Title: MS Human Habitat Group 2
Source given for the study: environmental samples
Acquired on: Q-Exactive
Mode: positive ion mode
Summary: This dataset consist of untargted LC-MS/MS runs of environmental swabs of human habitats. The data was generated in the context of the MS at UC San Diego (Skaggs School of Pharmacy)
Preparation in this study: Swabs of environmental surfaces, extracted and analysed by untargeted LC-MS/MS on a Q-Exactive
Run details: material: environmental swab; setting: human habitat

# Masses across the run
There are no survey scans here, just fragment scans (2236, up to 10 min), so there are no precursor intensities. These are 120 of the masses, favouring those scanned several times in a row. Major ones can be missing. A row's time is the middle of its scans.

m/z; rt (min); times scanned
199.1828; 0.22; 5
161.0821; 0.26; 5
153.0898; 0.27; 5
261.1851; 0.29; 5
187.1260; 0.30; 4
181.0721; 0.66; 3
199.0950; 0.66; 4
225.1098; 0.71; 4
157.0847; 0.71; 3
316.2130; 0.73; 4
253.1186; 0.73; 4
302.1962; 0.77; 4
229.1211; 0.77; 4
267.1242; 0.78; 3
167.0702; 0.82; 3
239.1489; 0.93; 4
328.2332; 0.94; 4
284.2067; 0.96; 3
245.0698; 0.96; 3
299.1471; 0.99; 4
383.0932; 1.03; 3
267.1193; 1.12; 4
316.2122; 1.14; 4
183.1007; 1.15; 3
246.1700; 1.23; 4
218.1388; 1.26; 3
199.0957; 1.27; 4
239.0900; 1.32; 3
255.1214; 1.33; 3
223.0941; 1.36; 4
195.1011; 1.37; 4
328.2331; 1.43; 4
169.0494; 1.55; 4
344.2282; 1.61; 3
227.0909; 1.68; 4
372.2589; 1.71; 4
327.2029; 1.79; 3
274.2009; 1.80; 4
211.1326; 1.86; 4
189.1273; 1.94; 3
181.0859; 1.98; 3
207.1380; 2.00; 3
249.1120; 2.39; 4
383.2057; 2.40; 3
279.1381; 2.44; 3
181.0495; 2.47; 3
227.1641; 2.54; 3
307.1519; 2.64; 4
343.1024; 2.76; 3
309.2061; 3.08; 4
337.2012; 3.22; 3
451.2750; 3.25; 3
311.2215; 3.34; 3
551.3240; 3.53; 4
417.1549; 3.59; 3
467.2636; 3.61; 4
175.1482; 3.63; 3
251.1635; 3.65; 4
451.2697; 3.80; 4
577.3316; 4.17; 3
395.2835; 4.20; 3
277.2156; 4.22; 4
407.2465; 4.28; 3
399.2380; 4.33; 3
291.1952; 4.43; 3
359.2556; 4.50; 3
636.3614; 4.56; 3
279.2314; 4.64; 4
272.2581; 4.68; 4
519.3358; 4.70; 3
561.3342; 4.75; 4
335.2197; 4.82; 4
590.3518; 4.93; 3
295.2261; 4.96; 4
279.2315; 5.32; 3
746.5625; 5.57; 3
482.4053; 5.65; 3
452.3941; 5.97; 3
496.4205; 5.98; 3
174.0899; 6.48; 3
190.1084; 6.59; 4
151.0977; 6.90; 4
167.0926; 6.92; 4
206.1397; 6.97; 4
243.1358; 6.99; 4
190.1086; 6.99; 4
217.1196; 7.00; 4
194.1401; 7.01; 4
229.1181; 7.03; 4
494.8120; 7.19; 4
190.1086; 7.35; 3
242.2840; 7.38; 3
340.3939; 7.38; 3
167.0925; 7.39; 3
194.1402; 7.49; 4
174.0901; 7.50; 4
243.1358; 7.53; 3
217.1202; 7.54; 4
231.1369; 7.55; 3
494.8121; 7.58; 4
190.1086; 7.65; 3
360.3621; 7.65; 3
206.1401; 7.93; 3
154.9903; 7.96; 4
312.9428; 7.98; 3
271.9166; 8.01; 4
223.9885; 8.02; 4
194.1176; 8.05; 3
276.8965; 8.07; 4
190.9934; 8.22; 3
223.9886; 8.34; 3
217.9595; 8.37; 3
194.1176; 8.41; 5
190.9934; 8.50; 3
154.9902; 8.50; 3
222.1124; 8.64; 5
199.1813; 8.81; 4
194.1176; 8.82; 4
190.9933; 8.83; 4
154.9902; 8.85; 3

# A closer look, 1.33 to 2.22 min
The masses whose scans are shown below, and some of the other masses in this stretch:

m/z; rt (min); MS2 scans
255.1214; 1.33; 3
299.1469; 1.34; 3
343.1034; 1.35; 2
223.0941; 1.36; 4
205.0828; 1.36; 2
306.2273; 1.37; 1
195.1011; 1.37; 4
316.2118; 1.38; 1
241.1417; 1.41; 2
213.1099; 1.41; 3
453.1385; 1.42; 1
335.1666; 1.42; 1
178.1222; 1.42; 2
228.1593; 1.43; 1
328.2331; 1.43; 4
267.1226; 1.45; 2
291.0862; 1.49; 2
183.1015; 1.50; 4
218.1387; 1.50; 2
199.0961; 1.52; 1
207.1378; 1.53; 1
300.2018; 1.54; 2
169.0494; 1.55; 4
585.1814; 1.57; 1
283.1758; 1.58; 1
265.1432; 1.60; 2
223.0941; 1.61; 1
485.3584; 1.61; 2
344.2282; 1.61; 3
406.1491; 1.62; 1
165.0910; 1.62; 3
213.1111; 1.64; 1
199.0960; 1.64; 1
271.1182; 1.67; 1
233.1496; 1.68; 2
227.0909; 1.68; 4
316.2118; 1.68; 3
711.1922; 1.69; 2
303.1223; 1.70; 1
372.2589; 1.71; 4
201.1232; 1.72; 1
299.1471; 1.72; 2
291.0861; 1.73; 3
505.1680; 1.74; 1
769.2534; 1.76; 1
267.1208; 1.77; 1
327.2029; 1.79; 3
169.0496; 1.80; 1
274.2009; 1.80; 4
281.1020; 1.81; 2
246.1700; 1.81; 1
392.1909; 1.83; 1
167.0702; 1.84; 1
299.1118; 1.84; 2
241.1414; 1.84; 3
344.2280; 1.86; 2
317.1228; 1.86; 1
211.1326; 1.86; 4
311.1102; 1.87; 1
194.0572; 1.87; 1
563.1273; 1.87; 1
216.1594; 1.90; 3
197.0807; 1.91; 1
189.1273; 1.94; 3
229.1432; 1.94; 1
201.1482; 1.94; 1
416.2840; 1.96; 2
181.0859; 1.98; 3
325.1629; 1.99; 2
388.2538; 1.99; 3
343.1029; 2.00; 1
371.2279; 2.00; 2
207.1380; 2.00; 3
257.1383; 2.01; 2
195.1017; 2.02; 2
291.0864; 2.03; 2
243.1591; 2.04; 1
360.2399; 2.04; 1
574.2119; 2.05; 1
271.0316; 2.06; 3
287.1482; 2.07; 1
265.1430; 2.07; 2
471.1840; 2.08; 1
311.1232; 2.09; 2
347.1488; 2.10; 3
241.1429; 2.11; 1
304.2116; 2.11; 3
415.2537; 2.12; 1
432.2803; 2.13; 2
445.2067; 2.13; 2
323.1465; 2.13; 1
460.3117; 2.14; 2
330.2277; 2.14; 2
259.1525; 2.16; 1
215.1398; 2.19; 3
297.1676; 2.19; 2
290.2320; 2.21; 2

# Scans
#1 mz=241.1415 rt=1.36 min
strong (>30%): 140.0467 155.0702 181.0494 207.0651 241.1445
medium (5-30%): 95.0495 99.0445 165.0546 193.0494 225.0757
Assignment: Formula: undetermined. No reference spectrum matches.

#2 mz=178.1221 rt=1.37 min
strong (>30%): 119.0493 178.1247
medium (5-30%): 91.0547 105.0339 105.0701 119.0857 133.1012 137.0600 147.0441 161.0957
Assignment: Neutral losses: C3H9N to 119.0493. By mass alone: 133.1012 C10H13+, 119.0857 C9H11+, 105.0701 C8H9+, 91.0547 C7H7+. Formula: undetermined. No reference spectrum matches.

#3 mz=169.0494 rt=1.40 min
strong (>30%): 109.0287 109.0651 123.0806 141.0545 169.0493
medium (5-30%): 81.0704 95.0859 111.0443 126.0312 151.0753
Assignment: C8H9O4+; most likely C8H8O4 as [M+H]+. No structure assigned. (p = 0.95).
Annotated peaks:
81.0704 C6H9+
109.0287 C6H5O2+
111.0443 C6H7O2+
126.0312 C6H6O3+•
141.0545 C7H9O3+
169.0493 C8H9O4+ (precursor)
Structure candidates for C8H8O4 [M+H]+, most likely first:
2,6-Dimethoxyquinone, COC1=CC(=O)C=C(OC)C1=O (0.18)
2,5-Dimethoxy-1,4-benzoquinone, COC1=CC(=O)C(OC)=CC1=O (0.14)
4,5-dimethoxycyclohexa-3,5-diene-1,2-dione, COC1=CC(=O)C(=O)C=C1OC (0.05)
3,5-dimethoxycyclohexa-3,5-diene-1,2-dione, COC1=CC(=O)C(=O)C(OC)=C1 (0.04)
none of these (0.59)

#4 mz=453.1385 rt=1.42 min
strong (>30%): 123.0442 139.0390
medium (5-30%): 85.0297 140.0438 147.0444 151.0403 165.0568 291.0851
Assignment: Tentatively Catechin 7-O-glucopyranoside, OCC1OC(Oc2cc(O)c3c(c2)OC(c2ccc(O)c(O)c2)C(O)C3)C(O)C(O)C1O or a related isomer (C21H24O11, [M+H]+). (p = 0.50). Class: Flavonoids.
Annotated peaks:
123.0442 C7H7O2+
139.0390 C7H7O3+
147.0444 C9H7O2+

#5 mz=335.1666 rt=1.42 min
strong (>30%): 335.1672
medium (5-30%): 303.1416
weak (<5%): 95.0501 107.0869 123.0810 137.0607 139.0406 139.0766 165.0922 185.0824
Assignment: Neutral losses: CH4O to 303.1416. By mass alone: 137.0607 C8H9O2+. Formula: undetermined. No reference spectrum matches.

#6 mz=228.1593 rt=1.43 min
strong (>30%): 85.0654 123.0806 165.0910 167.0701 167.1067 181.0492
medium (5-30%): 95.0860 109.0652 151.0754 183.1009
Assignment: C12H22NO3+; most likely C12H18O3 as [M+NH4]+. No structure assigned.

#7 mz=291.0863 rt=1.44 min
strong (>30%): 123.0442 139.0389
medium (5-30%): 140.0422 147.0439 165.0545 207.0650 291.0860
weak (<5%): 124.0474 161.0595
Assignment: [M+H]+, C15H14O6, C1c2c(O)cc(O)cc2OC(c2ccc(O)c(O)c2)C1O, epicatechin [level 2] Could also be 3`,4,4`,5,7-Pentahydroxyflavan (Oc1cc(O)c2c(c1)OC(c1ccc(O)c(O)c1)CC2O). Class: Phenylpropanoids and polyketides > Flavonoids.
Annotated peaks:
123.0442 C7H7O2+
139.0389 C7H7O3+
147.0439 C9H7O2+
161.0595 C10H9O2+
165.0545 C9H9O3+
207.0650 C11H11O4+
291.0860 C15H15O6+ (precursor)

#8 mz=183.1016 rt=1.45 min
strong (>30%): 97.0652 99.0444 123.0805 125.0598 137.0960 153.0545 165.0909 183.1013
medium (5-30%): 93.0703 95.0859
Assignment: Composition C10H15O3+; not identified further. (p = 1.00).
Annotated peaks:
93.0703 C7H9+
95.0859 C7H11+
97.0652 C6H9O+
99.0444 C5H7O2+
125.0598 C7H9O2+
137.0960 C9H13O+
153.0545 C8H9O3+
165.0909 C10H13O2+
183.1013 C10H15O3+ (precursor)

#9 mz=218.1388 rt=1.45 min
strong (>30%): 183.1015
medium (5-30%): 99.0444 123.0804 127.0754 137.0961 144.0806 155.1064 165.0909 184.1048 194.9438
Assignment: C10H20NO4+; most likely C10H16O4 as [M+NH4]+. No structure assigned. (p = 0.99).
Annotated peaks:
99.0444 C5H7O2+
127.0754 C7H11O2+
137.0961 C9H13O+
155.1064 C9H15O2+
165.0909 C10H13O2+
183.1015 C10H15O3+
Structure candidates for C10H16O4 [M+NH4]+, most likely first:
6,9-dioxo-decanoic acid, CC(=O)CCC(=O)CCCCC(=O)O (0.18)
none of these (0.82)

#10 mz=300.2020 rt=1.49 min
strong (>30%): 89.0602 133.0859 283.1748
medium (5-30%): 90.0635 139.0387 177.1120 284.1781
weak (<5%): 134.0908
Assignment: Hexaethylene glycol, OCCOCCOCCOCCOCCOCCO; C12H26O7, [M+NH4]+. No standard was run. (p = 0.92).
Annotated peaks:
89.0602 C4H9O2+ (*CCOCCO)
133.0859 C6H13O3+ (*CCOCCOCCO)
139.0387 C7H7O3+
283.1748 C12H27O7+
Structure candidates for C12H26O7 [M+NH4]+, most likely first:
Hexaethylene glycol, OCCOCCOCCOCCOCCOCCO (0.92)
none of these (0.08)

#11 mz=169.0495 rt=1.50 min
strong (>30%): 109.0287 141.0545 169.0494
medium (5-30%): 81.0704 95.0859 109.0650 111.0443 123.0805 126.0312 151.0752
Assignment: Composition C8H9O4+; not identified further. (p = 1.00).
Annotated peaks:
81.0704 C6H9+
109.0287 C6H5O2+
111.0443 C6H7O2+
126.0312 C6H6O3+•
141.0545 C7H9O3+
169.0494 C8H9O4+ (precursor)

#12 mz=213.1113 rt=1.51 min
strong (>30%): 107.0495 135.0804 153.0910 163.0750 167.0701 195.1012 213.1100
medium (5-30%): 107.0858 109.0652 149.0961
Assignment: C11H17O4+; most likely C11H16O4 as [M+H]+. No structure assigned. (p = 0.95). Class: Phenols.
Annotated peaks:
107.0495 C7H7O+
107.0858 C8H11+
109.0652 C7H9O+
149.0961 C10H13O+
153.0910 C9H13O2+
163.0750 C10H11O2+
167.0701 C9H11O3+
195.1012 C11H15O3+
213.1100 C11H17O4+ (precursor)
Structure candidates for C11H16O4 [M+H]+, most likely first:
4-(3-hydroxypropyl)-2,6-dimethoxyphenol, COc1cc(CCCO)cc(OC)c1O (0.38)
none of these (0.62)

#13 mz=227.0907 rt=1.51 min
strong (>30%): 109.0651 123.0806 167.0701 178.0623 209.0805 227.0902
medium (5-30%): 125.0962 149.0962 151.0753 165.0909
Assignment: Composition C11H15O5+; not identified further. (p = 1.00).
Annotated peaks:
109.0651 C7H9O+
149.0962 C10H13O+
151.0753 C9H11O2+
165.0909 C10H13O2+
167.0701 C9H11O3+
178.0623 C10H10O3+•
209.0805 C11H13O4+
227.0902 C11H15O5+ (precursor)

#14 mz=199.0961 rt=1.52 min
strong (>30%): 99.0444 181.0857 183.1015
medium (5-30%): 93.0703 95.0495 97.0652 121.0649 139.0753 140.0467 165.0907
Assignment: Composition C10H15O4+; not identified further. (p = 1.00).
Annotated peaks:
93.0703 C7H9+
95.0495 C6H7O+
97.0652 C6H9O+
99.0444 C5H7O2+
121.0649 C8H9O+
139.0753 C8H11O2+
140.0467 C7H8O3+•
181.0857 C10H13O3+

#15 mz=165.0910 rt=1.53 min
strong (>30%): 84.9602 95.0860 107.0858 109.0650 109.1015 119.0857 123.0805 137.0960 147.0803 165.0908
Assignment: Neutral losses: H2O to 147.0803, CO to 137.0960, CH2O2 to 119.0857. By mass alone: 119.0857 C9H11+, 109.1015 C8H13+, 109.0650 C7H9O+, 107.0858 C8H11+, 95.0860 C7H11+. Formula: undetermined. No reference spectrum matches.

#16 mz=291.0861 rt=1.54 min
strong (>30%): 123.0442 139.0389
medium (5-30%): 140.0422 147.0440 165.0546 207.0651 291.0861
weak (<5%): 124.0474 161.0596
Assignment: [M+H]+ of epicatechin (C15H14O6); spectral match. Oc1cc(O)c2c(c1)OC(c1ccc(O)c(O)c1)C(O)C2 Ambiguous: 3`,4,4`,5,7-Pentahydroxyflavan (Oc1cc(O)c2c(c1)OC(c1ccc(O)c(O)c1)CC2O) fits too.
Annotated peaks:
123.0442 C7H7O2+
139.0389 C7H7O3+
147.0440 C9H7O2+
161.0596 C10H9O2+
165.0546 C9H9O3+
207.0651 C11H11O4+
291.0861 C15H15O6+ (precursor)

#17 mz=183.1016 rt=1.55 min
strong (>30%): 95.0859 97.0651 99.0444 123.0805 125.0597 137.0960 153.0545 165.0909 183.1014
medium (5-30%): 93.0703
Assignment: Comes out with scan 9, and the two masses fit one molecule, C10H16O4, as [M+NH4]+ there and [M+H-H2O]+ here. The ion is then C10H15O3+.
Annotated peaks:
93.0703 C7H9+
95.0859 C7H11+
97.0651 C6H9O+
99.0444 C5H7O2+
125.0597 C7H9O2+
137.0960 C9H13O+
153.0545 C8H9O3+
165.0909 C10H13O2+
183.1014 C10H15O3+ (precursor)

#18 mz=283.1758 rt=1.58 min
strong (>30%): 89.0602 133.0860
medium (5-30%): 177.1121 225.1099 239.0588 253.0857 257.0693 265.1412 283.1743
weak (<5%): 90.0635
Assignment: Appears at about the same time as scan 10, and together they fit one molecule, C12H26O7, as [M+NH4]+ there and [M+H]+ here. [M+H]+ of C12H26O7, probably Hexaethylene glycol, OCCOCCOCCOCCOCCOCCO. (p = 0.86). Class: Organooxygen compounds.
Annotated peaks:
89.0602 C4H9O2+ (*CCOCCO)
133.0860 C6H13O3+ (*CCOCCOCCO)
177.1121 C8H17O4+ (*CCOCCOCCOCCO)
283.1743 C12H27O7+ (precursor)
Structure candidates for C12H26O7 [M+H]+, most likely first:
Hexaethylene glycol, OCCOCCOCCOCCOCCOCCO (0.86)
none of these (0.14)

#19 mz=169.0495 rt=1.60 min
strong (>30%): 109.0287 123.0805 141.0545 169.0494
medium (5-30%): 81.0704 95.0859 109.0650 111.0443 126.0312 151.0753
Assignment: C8H9O4+; most likely C8H8O4 as [M+H]+. No structure assigned. (p = 0.96).
Annotated peaks:
81.0704 C6H9+
109.0287 C6H5O2+
111.0443 C6H7O2+
126.0312 C6H6O3+•
141.0545 C7H9O3+
169.0494 C8H9O4+ (precursor)
Structure candidates for C8H8O4 [M+H]+, most likely first:
2,6-Dimethoxyquinone, COC1=CC(=O)C=C(OC)C1=O (0.18)
2,5-Dimethoxy-1,4-benzoquinone, COC1=CC(=O)C(OC)=CC1=O (0.14)
4,5-dimethoxycyclohexa-3,5-diene-1,2-dione, COC1=CC(=O)C(=O)C=C1OC (0.05)
3,5-dimethoxycyclohexa-3,5-diene-1,2-dione, COC1=CC(=O)C(=O)C(OC)=C1 (0.04)
none of these (0.59)

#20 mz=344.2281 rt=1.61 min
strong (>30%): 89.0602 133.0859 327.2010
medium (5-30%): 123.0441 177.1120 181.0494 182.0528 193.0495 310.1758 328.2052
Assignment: heptaethylene glycol, OCCOCCOCCOCCOCCOCCOCCO; C14H30O8, [M+NH4]+. No standard was run. (p = 0.93). Class: Organooxygen compounds.
Annotated peaks:
89.0602 C4H9O2+ (*CCOCCO)
123.0441 C7H7O2+
133.0859 C6H13O3+ (*CCOCCOCCO)
177.1120 C8H17O4+ (*CCOCCOCCOCCO)
327.2010 C14H31O8+
Structure candidates for C14H30O8 [M+NH4]+, most likely first:
heptaethylene glycol, OCCOCCOCCOCCOCCOCCOCCO (0.93)
none of these (0.07)

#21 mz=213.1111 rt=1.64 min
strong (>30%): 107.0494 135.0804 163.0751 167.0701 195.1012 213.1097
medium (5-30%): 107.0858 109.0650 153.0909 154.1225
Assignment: C11H17O4+; most likely C11H16O4 as [M+H]+. No structure assigned. (p = 0.96). Class: Phenols.
Annotated peaks:
107.0494 C7H7O+
107.0858 C8H11+
109.0650 C7H9O+
153.0909 C9H13O2+
163.0751 C10H11O2+
167.0701 C9H11O3+
195.1012 C11H15O3+
Structure candidates for C11H16O4 [M+H]+, most likely first:
4-(3-hydroxypropyl)-2,6-dimethoxyphenol, COc1cc(CCCO)cc(OC)c1O (0.38)
none of these (0.62)

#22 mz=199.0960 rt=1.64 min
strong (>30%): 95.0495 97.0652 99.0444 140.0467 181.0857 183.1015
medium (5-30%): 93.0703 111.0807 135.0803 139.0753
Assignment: Composition C10H15O4+; not identified further. (p = 1.00).
Annotated peaks:
93.0703 C7H9+
95.0495 C6H7O+
97.0652 C6H9O+
99.0444 C5H7O2+
111.0807 C7H11O+
139.0753 C8H11O2+
140.0467 C7H8O3+•
181.0857 C10H13O3+

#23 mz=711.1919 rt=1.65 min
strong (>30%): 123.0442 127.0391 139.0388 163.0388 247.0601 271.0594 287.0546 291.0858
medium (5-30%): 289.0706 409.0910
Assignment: C35H35O16+; most likely C35H34O16 as [M+H]+. No structure assigned. (p = 0.98). Class: Flavonoids.
Annotated peaks:
123.0442 C7H7O2+
127.0391 C6H7O3+
139.0388 C7H7O3+
163.0388 C9H7O3+
247.0601 C13H11O5+
271.0594 C15H11O5+
287.0546 C15H11O6+
289.0706 C15H13O6+
291.0858 C15H15O6+
409.0910 C22H17O8+
Structure candidates for C35H34O16 [M+H]+, most likely first:
Oc1cc(O)c2c(c1)OC(c1ccc(O)c(O)c1)C(OC1OCC(O)C(O)C1O)C2c1c(O)cc(O)c2c1OC(c1ccc(O)c(O)c1)C(O)C2 (in silico) (0.16)
Oc1cc(O)c2c(c1)OC(c1ccc(O)c(O)c1)C(O)C2c1c(OC2OCC(O)C(O)C2O)cc(O)c2c1OC(c1ccc(O)c(O)c1)C(O)C2 (0.06)
none of these (0.78)

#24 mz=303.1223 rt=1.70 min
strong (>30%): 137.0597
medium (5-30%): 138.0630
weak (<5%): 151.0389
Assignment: C17H19O5+; most likely C17H18O5 as [M+H]+. No structure assigned. (p = 0.98).
Annotated peaks:
137.0597 C8H9O2+
151.0389 C8H7O3+

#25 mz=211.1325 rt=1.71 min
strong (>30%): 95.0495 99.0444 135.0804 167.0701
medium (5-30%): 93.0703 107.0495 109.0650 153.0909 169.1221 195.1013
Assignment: Composition C12H19O3+; not identified further. (p = 0.99).
Annotated peaks:
93.0703 C7H9+
95.0495 C6H7O+
99.0444 C5H7O2+
107.0495 C7H7O+
109.0650 C7H9O+
153.0909 C9H13O2+
167.0701 C9H11O3+
169.1221 C10H17O2+
195.1013 C11H15O3+

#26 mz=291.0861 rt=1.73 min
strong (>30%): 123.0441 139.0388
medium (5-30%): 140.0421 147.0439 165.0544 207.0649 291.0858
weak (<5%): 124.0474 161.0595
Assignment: [M+H]+, C15H14O6, Oc1cc(O)c2c(c1)OC(c1ccc(O)c(O)c1)C(O)C2, epicatechin [level 2] The spectrum does not separate it from 3`,4,4`,5,7-Pentahydroxyflavan (Oc1cc(O)c2c(c1)OC(c1ccc(O)c(O)c1)CC2O). Belongs to Phenylpropanoids and polyketides / Flavonoids.
Annotated peaks:
123.0441 C7H7O2+
139.0388 C7H7O3+
147.0439 C9H7O2+
161.0595 C10H9O2+
165.0544 C9H9O3+
207.0649 C11H11O4+
291.0858 C15H15O6+ (precursor)

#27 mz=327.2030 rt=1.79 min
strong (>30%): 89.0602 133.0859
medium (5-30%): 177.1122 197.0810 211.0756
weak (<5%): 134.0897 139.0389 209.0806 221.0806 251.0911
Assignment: heptaethylene glycol, OCCOCCOCCOCCOCCOCCOCCO; C14H30O8, [M+H]+. No standard was run. (p = 0.91). Class: Organooxygen compounds.
Annotated peaks:
89.0602 C4H9O2+ (*CCOCCO)
133.0859 C6H13O3+ (*CCOCCOCCO)
139.0389 C7H7O3+
177.1122 C8H17O4+ (*CCOCCOCCOCCO)
Structure candidates for C14H30O8 [M+H]+, most likely first:
heptaethylene glycol, OCCOCCOCCOCCOCCOCCOCCO (0.91)
none of these (0.09)

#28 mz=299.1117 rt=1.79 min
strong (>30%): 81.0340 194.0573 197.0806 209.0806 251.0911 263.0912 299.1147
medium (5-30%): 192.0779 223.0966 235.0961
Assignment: Composition C14H19O7+; not identified further. (p = 0.98).
Annotated peaks:
81.0340 C5H5O+
192.0779 C11H12O3+•
194.0573 C10H10O4+•
197.0806 C10H13O4+
209.0806 C11H13O4+
223.0966 C12H15O4+
235.0961 C13H15O4+
251.0911 C13H15O5+
263.0912 C14H15O5+
299.1147 C14H19O7+ (precursor)

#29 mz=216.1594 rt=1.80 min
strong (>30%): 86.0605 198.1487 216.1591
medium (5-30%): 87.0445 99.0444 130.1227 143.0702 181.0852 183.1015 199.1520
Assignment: C11H22NO3+; most likely C11H21NO3 as [M+H]+. No structure assigned. (p = 0.94).
Annotated peaks:
86.0605 C4H8NO+
87.0445 C4H7O2+
99.0444 C5H7O2+
130.1227 C7H16NO+
143.0702 C7H11O3+
198.1487 C11H20NO2+
216.1591 C11H22NO3+ (precursor)

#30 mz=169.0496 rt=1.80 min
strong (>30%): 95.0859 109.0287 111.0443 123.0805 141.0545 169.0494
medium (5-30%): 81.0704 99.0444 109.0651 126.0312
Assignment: C8H9O4+; most likely C8H8O4 as [M+H]+. No structure assigned. (p = 0.96).
Annotated peaks:
81.0704 C6H9+
99.0444 C5H7O2+
109.0287 C6H5O2+
111.0443 C6H7O2+
126.0312 C6H6O3+•
141.0545 C7H9O3+
169.0494 C8H9O4+ (precursor)
Structure candidates for C8H8O4 [M+H]+, most likely first:
2,6-Dimethoxyquinone, COC1=CC(=O)C=C(OC)C1=O (0.18)
2,5-Dimethoxy-1,4-benzoquinone, COC1=CC(=O)C(OC)=CC1=O (0.14)
4,5-dimethoxycyclohexa-3,5-diene-1,2-dione, COC1=CC(=O)C(=O)C=C1OC (0.05)
3,5-dimethoxycyclohexa-3,5-diene-1,2-dione, COC1=CC(=O)C(=O)C(OC)=C1 (0.04)
none of these (0.59)

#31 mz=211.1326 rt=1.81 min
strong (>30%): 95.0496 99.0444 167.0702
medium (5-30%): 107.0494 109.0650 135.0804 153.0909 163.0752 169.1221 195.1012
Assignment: Composition C12H19O3+; not identified further. (p = 0.99).
Annotated peaks:
95.0496 C6H7O+
99.0444 C5H7O2+
107.0494 C7H7O+
109.0650 C7H9O+
153.0909 C9H13O2+
163.0752 C10H11O2+
167.0702 C9H11O3+
169.1221 C10H17O2+
195.1012 C11H15O3+

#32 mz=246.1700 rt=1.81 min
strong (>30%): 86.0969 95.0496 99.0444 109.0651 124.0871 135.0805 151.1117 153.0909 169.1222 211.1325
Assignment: Composition C12H24NO4+; not identified further. (p = 1.00).
Annotated peaks:
95.0496 C6H7O+
99.0444 C5H7O2+
109.0651 C7H9O+
151.1117 C10H15O+
153.0909 C9H13O2+
169.1222 C10H17O2+
211.1325 C12H19O3+

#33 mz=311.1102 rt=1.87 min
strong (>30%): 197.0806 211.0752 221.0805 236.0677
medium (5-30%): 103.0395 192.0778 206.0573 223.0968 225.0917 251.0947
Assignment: Ion formula probably C15H19O7+. (p = 0.78).
Annotated peaks:
103.0395 C4H7O3+
192.0778 C11H12O3+•
197.0806 C10H13O4+
206.0573 C11H10O4+•
211.0752 C14H11O2+
221.0805 C12H13O4+
223.0968 C12H15O4+
236.0677 C12H12O5+•

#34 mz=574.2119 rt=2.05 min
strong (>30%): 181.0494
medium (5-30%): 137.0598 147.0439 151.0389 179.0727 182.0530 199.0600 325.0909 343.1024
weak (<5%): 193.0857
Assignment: C25H36NO14+; most likely C25H32O14 as [M+NH4]+. No structure assigned. (p = 0.97). Class: Tannins.
Annotated peaks:
137.0598 C8H9O2+
147.0439 C9H7O2+
151.0389 C8H7O3+
181.0494 C9H9O4+
193.0857 C11H13O3+
199.0600 C9H11O5+
325.0909 C15H17O8+
343.1024 C15H19O9+

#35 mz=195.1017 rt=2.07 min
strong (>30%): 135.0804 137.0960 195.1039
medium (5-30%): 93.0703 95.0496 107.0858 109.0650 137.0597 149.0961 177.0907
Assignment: Composition C11H15O3+; not identified further. (p = 1.00).
Annotated peaks:
93.0703 C7H9+
95.0496 C6H7O+
107.0858 C8H11+
109.0650 C7H9O+
137.0597 C8H9O2+
137.0960 C9H13O+
149.0961 C10H13O+
177.0907 C11H13O2+
195.1039 C11H15O3+ (precursor)

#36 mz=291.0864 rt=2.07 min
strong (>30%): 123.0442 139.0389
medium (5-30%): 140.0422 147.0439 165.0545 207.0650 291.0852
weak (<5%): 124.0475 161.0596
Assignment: Putatively epicatechin (C15H14O6, [M+H]+): Oc1cc(O)c2c(c1)OC(c1ccc(O)c(O)c1)C(O)C2 The isomer 3`,4,4`,5,7-Pentahydroxyflavan (Oc1cc(O)c2c(c1)OC(c1ccc(O)c(O)c1)CC2O) fits about as well. Compound class: Phenylpropanoids and polyketides / Flavonoids.
Annotated peaks:
123.0442 C7H7O2+
139.0389 C7H7O3+
147.0439 C9H7O2+
161.0596 C10H9O2+
165.0545 C9H9O3+
207.0650 C11H11O4+
291.0852 C15H15O6+ (precursor)

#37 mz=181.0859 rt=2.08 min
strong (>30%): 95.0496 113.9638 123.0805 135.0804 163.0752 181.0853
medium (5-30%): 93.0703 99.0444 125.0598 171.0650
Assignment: Composition C10H13O3+; not identified further. (p = 1.00).
Annotated peaks:
93.0703 C7H9+
95.0496 C6H7O+
99.0444 C5H7O2+
125.0598 C7H9O2+
163.0752 C10H11O2+
181.0853 C10H13O3+ (precursor)

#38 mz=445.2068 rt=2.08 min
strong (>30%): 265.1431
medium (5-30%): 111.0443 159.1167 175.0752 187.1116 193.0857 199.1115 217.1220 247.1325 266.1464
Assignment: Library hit: CC(C=CC1(O)C2(C)COC1(C)CC(OC1OC(CO)C(O)C(O)C1O)C2)=CC(=O)O; C21H32O10; [M+H]+. Regioisomers cannot be ruled out by MS2. Belongs to Lipids and lipid-like molecules > Prenol lipids.
Annotated peaks:
111.0443 C6H7O2+
159.1167 C12H15+
175.0752 C11H11O2+
187.1116 C13H15O+
193.0857 C11H13O3+
199.1115 C14H15O+
217.1220 C14H17O2+
247.1325 C15H19O3+
265.1431 C15H21O4+

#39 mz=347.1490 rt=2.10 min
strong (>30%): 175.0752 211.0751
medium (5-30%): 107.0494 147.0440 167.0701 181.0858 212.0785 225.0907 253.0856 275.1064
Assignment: Composition C19H23O6+; not identified further. (p = 0.97).
Annotated peaks:
107.0494 C7H7O+
147.0440 C9H7O2+
167.0701 C9H11O3+
175.0752 C11H11O2+
181.0858 C10H13O3+
211.0751 C14H11O2+
225.0907 C15H13O2+
253.0856 C16H13O3+
275.1064 C19H15O2+

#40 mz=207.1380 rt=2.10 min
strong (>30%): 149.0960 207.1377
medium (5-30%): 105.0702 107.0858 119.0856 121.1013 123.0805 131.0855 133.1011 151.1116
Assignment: Composition C13H19O2+; not identified further. (p = 1.00).
Annotated peaks:
105.0702 C8H9+
107.0858 C8H11+
119.0856 C9H11+
131.0855 C10H11+
133.1011 C10H13+
149.0960 C10H13O+
151.1116 C10H15O+
207.1377 C13H19O2+ (precursor)

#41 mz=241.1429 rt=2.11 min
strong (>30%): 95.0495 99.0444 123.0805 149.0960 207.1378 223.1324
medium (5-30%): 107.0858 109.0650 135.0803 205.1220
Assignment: Composition C13H21O4+; not identified further. (p = 0.98).
Annotated peaks:
95.0495 C6H7O+
99.0444 C5H7O2+
107.0858 C8H11+
109.0650 C7H9O+
149.0960 C10H13O+
205.1220 C13H17O2+
223.1324 C13H19O3+

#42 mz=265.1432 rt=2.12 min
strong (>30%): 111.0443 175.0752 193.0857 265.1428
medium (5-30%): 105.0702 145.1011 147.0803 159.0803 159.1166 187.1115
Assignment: Composition C15H21O4+; not identified further. (p = 1.00).
Annotated peaks:
105.0702 C8H9+
111.0443 C6H7O2+
145.1011 C11H13+
147.0803 C10H11O+
159.0803 C11H11O+
159.1166 C12H15+
175.0752 C11H11O2+
187.1115 C13H15O+
193.0857 C11H13O3+
265.1428 C15H21O4+ (precursor)

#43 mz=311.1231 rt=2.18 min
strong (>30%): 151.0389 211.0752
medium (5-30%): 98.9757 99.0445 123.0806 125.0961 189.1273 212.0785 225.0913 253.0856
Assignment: By mass alone: 99.0445 C5H7O2+. Ranked ion formulas (unconfirmed): C14H19N2O6+ 0.15. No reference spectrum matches.

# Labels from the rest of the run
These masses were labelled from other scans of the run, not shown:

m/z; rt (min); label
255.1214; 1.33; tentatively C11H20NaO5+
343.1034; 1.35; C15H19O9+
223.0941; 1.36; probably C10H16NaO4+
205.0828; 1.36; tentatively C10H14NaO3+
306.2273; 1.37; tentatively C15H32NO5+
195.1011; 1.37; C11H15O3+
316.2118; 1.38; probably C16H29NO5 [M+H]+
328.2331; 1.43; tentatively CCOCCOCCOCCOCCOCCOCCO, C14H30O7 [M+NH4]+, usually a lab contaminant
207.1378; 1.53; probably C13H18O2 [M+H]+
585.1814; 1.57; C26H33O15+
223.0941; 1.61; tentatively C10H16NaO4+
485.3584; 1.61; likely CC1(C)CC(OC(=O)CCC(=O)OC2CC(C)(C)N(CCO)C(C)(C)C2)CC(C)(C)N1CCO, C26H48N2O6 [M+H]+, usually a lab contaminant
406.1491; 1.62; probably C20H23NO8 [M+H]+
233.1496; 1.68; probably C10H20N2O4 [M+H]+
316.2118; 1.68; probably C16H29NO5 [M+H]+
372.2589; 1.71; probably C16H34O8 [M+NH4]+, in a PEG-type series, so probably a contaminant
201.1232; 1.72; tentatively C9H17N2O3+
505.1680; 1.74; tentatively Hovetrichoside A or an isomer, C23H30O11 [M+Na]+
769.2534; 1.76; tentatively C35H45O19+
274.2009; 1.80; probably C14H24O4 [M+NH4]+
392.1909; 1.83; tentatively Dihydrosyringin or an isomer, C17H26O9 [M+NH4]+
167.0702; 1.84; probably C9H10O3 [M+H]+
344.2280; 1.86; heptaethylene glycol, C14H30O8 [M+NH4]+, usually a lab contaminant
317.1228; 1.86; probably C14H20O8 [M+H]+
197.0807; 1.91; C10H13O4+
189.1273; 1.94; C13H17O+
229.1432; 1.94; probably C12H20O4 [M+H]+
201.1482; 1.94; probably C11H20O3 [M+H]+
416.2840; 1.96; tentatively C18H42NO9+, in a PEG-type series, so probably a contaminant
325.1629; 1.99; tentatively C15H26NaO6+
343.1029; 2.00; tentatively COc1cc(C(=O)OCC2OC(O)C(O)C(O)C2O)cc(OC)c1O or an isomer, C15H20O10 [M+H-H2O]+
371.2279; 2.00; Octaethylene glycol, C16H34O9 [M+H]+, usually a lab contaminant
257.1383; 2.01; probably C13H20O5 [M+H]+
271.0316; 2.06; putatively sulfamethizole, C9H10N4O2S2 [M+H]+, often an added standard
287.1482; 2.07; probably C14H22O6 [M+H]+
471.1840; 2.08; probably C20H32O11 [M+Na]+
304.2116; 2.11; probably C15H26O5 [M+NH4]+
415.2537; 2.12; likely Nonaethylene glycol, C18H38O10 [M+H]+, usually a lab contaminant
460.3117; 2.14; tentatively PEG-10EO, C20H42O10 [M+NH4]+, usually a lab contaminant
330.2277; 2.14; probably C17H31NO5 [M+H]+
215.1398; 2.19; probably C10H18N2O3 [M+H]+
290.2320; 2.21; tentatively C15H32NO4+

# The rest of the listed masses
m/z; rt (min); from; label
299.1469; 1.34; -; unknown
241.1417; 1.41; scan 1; unknown
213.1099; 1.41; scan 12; probably C11H16O4 [M+H]+
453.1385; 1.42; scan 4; tentatively Catechin 7-O-glucopyranoside or an isomer, C21H24O11 [M+H]+
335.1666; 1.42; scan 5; unknown
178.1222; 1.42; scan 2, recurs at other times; unknown (perhaps background, or a peak's tail)
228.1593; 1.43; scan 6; probably C12H18O3 [M+NH4]+
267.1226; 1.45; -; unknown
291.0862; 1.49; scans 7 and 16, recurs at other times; putatively epicatechin or an isomer, C15H14O6 [M+H]+ (perhaps background, or a peak's tail)
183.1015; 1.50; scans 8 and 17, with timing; probably [M+H-H2O]+ of the molecule that gives 218.1387 (C10H16O4)
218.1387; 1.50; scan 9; probably C10H16O4 [M+NH4]+
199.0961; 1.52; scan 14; C10H15O4+
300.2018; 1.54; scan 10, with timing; probably [M+NH4]+ of the molecule that gives 283.1758 (likely Hexaethylene glycol), usually a lab contaminant
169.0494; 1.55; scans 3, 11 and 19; probably C8H8O4 [M+H]+
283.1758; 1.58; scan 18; likely Hexaethylene glycol, C12H26O7 [M+H]+, usually a lab contaminant
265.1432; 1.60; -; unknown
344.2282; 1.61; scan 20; heptaethylene glycol, C14H30O8 [M+NH4]+, usually a lab contaminant
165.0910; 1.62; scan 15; unknown
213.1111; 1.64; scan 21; probably C11H16O4 [M+H]+
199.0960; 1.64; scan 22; C10H15O4+
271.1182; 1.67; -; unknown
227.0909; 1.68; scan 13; C11H15O5+
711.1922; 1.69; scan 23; probably C35H34O16 [M+H]+
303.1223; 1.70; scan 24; probably C17H18O5 [M+H]+
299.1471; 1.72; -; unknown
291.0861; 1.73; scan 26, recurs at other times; putatively epicatechin or an isomer, C15H14O6 [M+H]+ (perhaps background, or a peak's tail)
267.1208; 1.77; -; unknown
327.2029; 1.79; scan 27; heptaethylene glycol, C14H30O8 [M+H]+, usually a lab contaminant
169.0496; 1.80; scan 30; probably C8H8O4 [M+H]+
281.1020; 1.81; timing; probably [M+H-2H2O]+ of the molecule that gives 317.1228 (C14H20O8)
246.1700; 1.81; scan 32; C12H24NO4+
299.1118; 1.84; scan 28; C14H19O7+
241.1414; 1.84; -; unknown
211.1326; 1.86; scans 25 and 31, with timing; probably [M+H-H2O]+ of the molecule that gives 229.1432 (C12H20O4)
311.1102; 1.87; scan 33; tentatively C15H19O7+
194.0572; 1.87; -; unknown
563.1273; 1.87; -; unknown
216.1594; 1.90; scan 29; probably C11H21NO3 [M+H]+
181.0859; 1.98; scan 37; C10H13O3+
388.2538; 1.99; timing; probably [M+NH4]+ of the molecule that gives 371.2279 (Octaethylene glycol), usually a lab contaminant
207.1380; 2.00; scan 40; C13H19O2+
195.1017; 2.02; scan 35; C11H15O3+
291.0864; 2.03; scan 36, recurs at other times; putatively epicatechin or an isomer, C15H14O6 [M+H]+ (perhaps background, or a peak's tail)
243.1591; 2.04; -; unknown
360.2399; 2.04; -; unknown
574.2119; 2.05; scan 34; probably C25H32O14 [M+NH4]+
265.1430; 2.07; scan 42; C15H21O4+
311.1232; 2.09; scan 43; unknown
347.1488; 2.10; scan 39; C19H23O6+
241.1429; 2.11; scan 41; C13H21O4+
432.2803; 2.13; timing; probably [M+NH4]+ of the molecule that gives 415.2537 (likely Nonaethylene glycol), usually a lab contaminant
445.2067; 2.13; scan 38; putatively CC(C=CC1(O)C2(C)COC1(C)CC(OC1OC(CO)C(O)C(O)C1O)C2)=CC(=O)O or an isomer, C21H32O10 [M+H]+
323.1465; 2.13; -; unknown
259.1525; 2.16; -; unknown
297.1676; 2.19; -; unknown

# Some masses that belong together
- At 1.50 min, 2 masses probably come from one molecule, C10H16O4: 218.1387 [M+NH4]+ and 183.1015 [M+H-H2O]+.
- At 1.58 min, 2 masses probably come from one molecule, likely Hexaethylene glycol (C12H26O7), usually a lab contaminant: 283.1758 [M+H]+ and 300.2018 [M+NH4]+.
- At 1.86 min, 2 masses probably come from one molecule, C14H20O8: 317.1228 [M+H]+ and 281.1020 [M+H-2H2O]+.
- At 1.94 min, 2 masses probably come from one molecule, C12H20O4: 229.1432 [M+H]+ and 211.1326 [M+H-H2O]+.
- At 2.00 min, 2 masses probably come from one molecule, Octaethylene glycol (C16H34O9), usually a lab contaminant: 371.2279 [M+H]+ and 388.2538 [M+NH4]+.
- At 2.12 min, 2 masses probably come from one molecule, likely Nonaethylene glycol (C18H38O10), usually a lab contaminant: 415.2537 [M+H]+ and 432.2803 [M+NH4]+.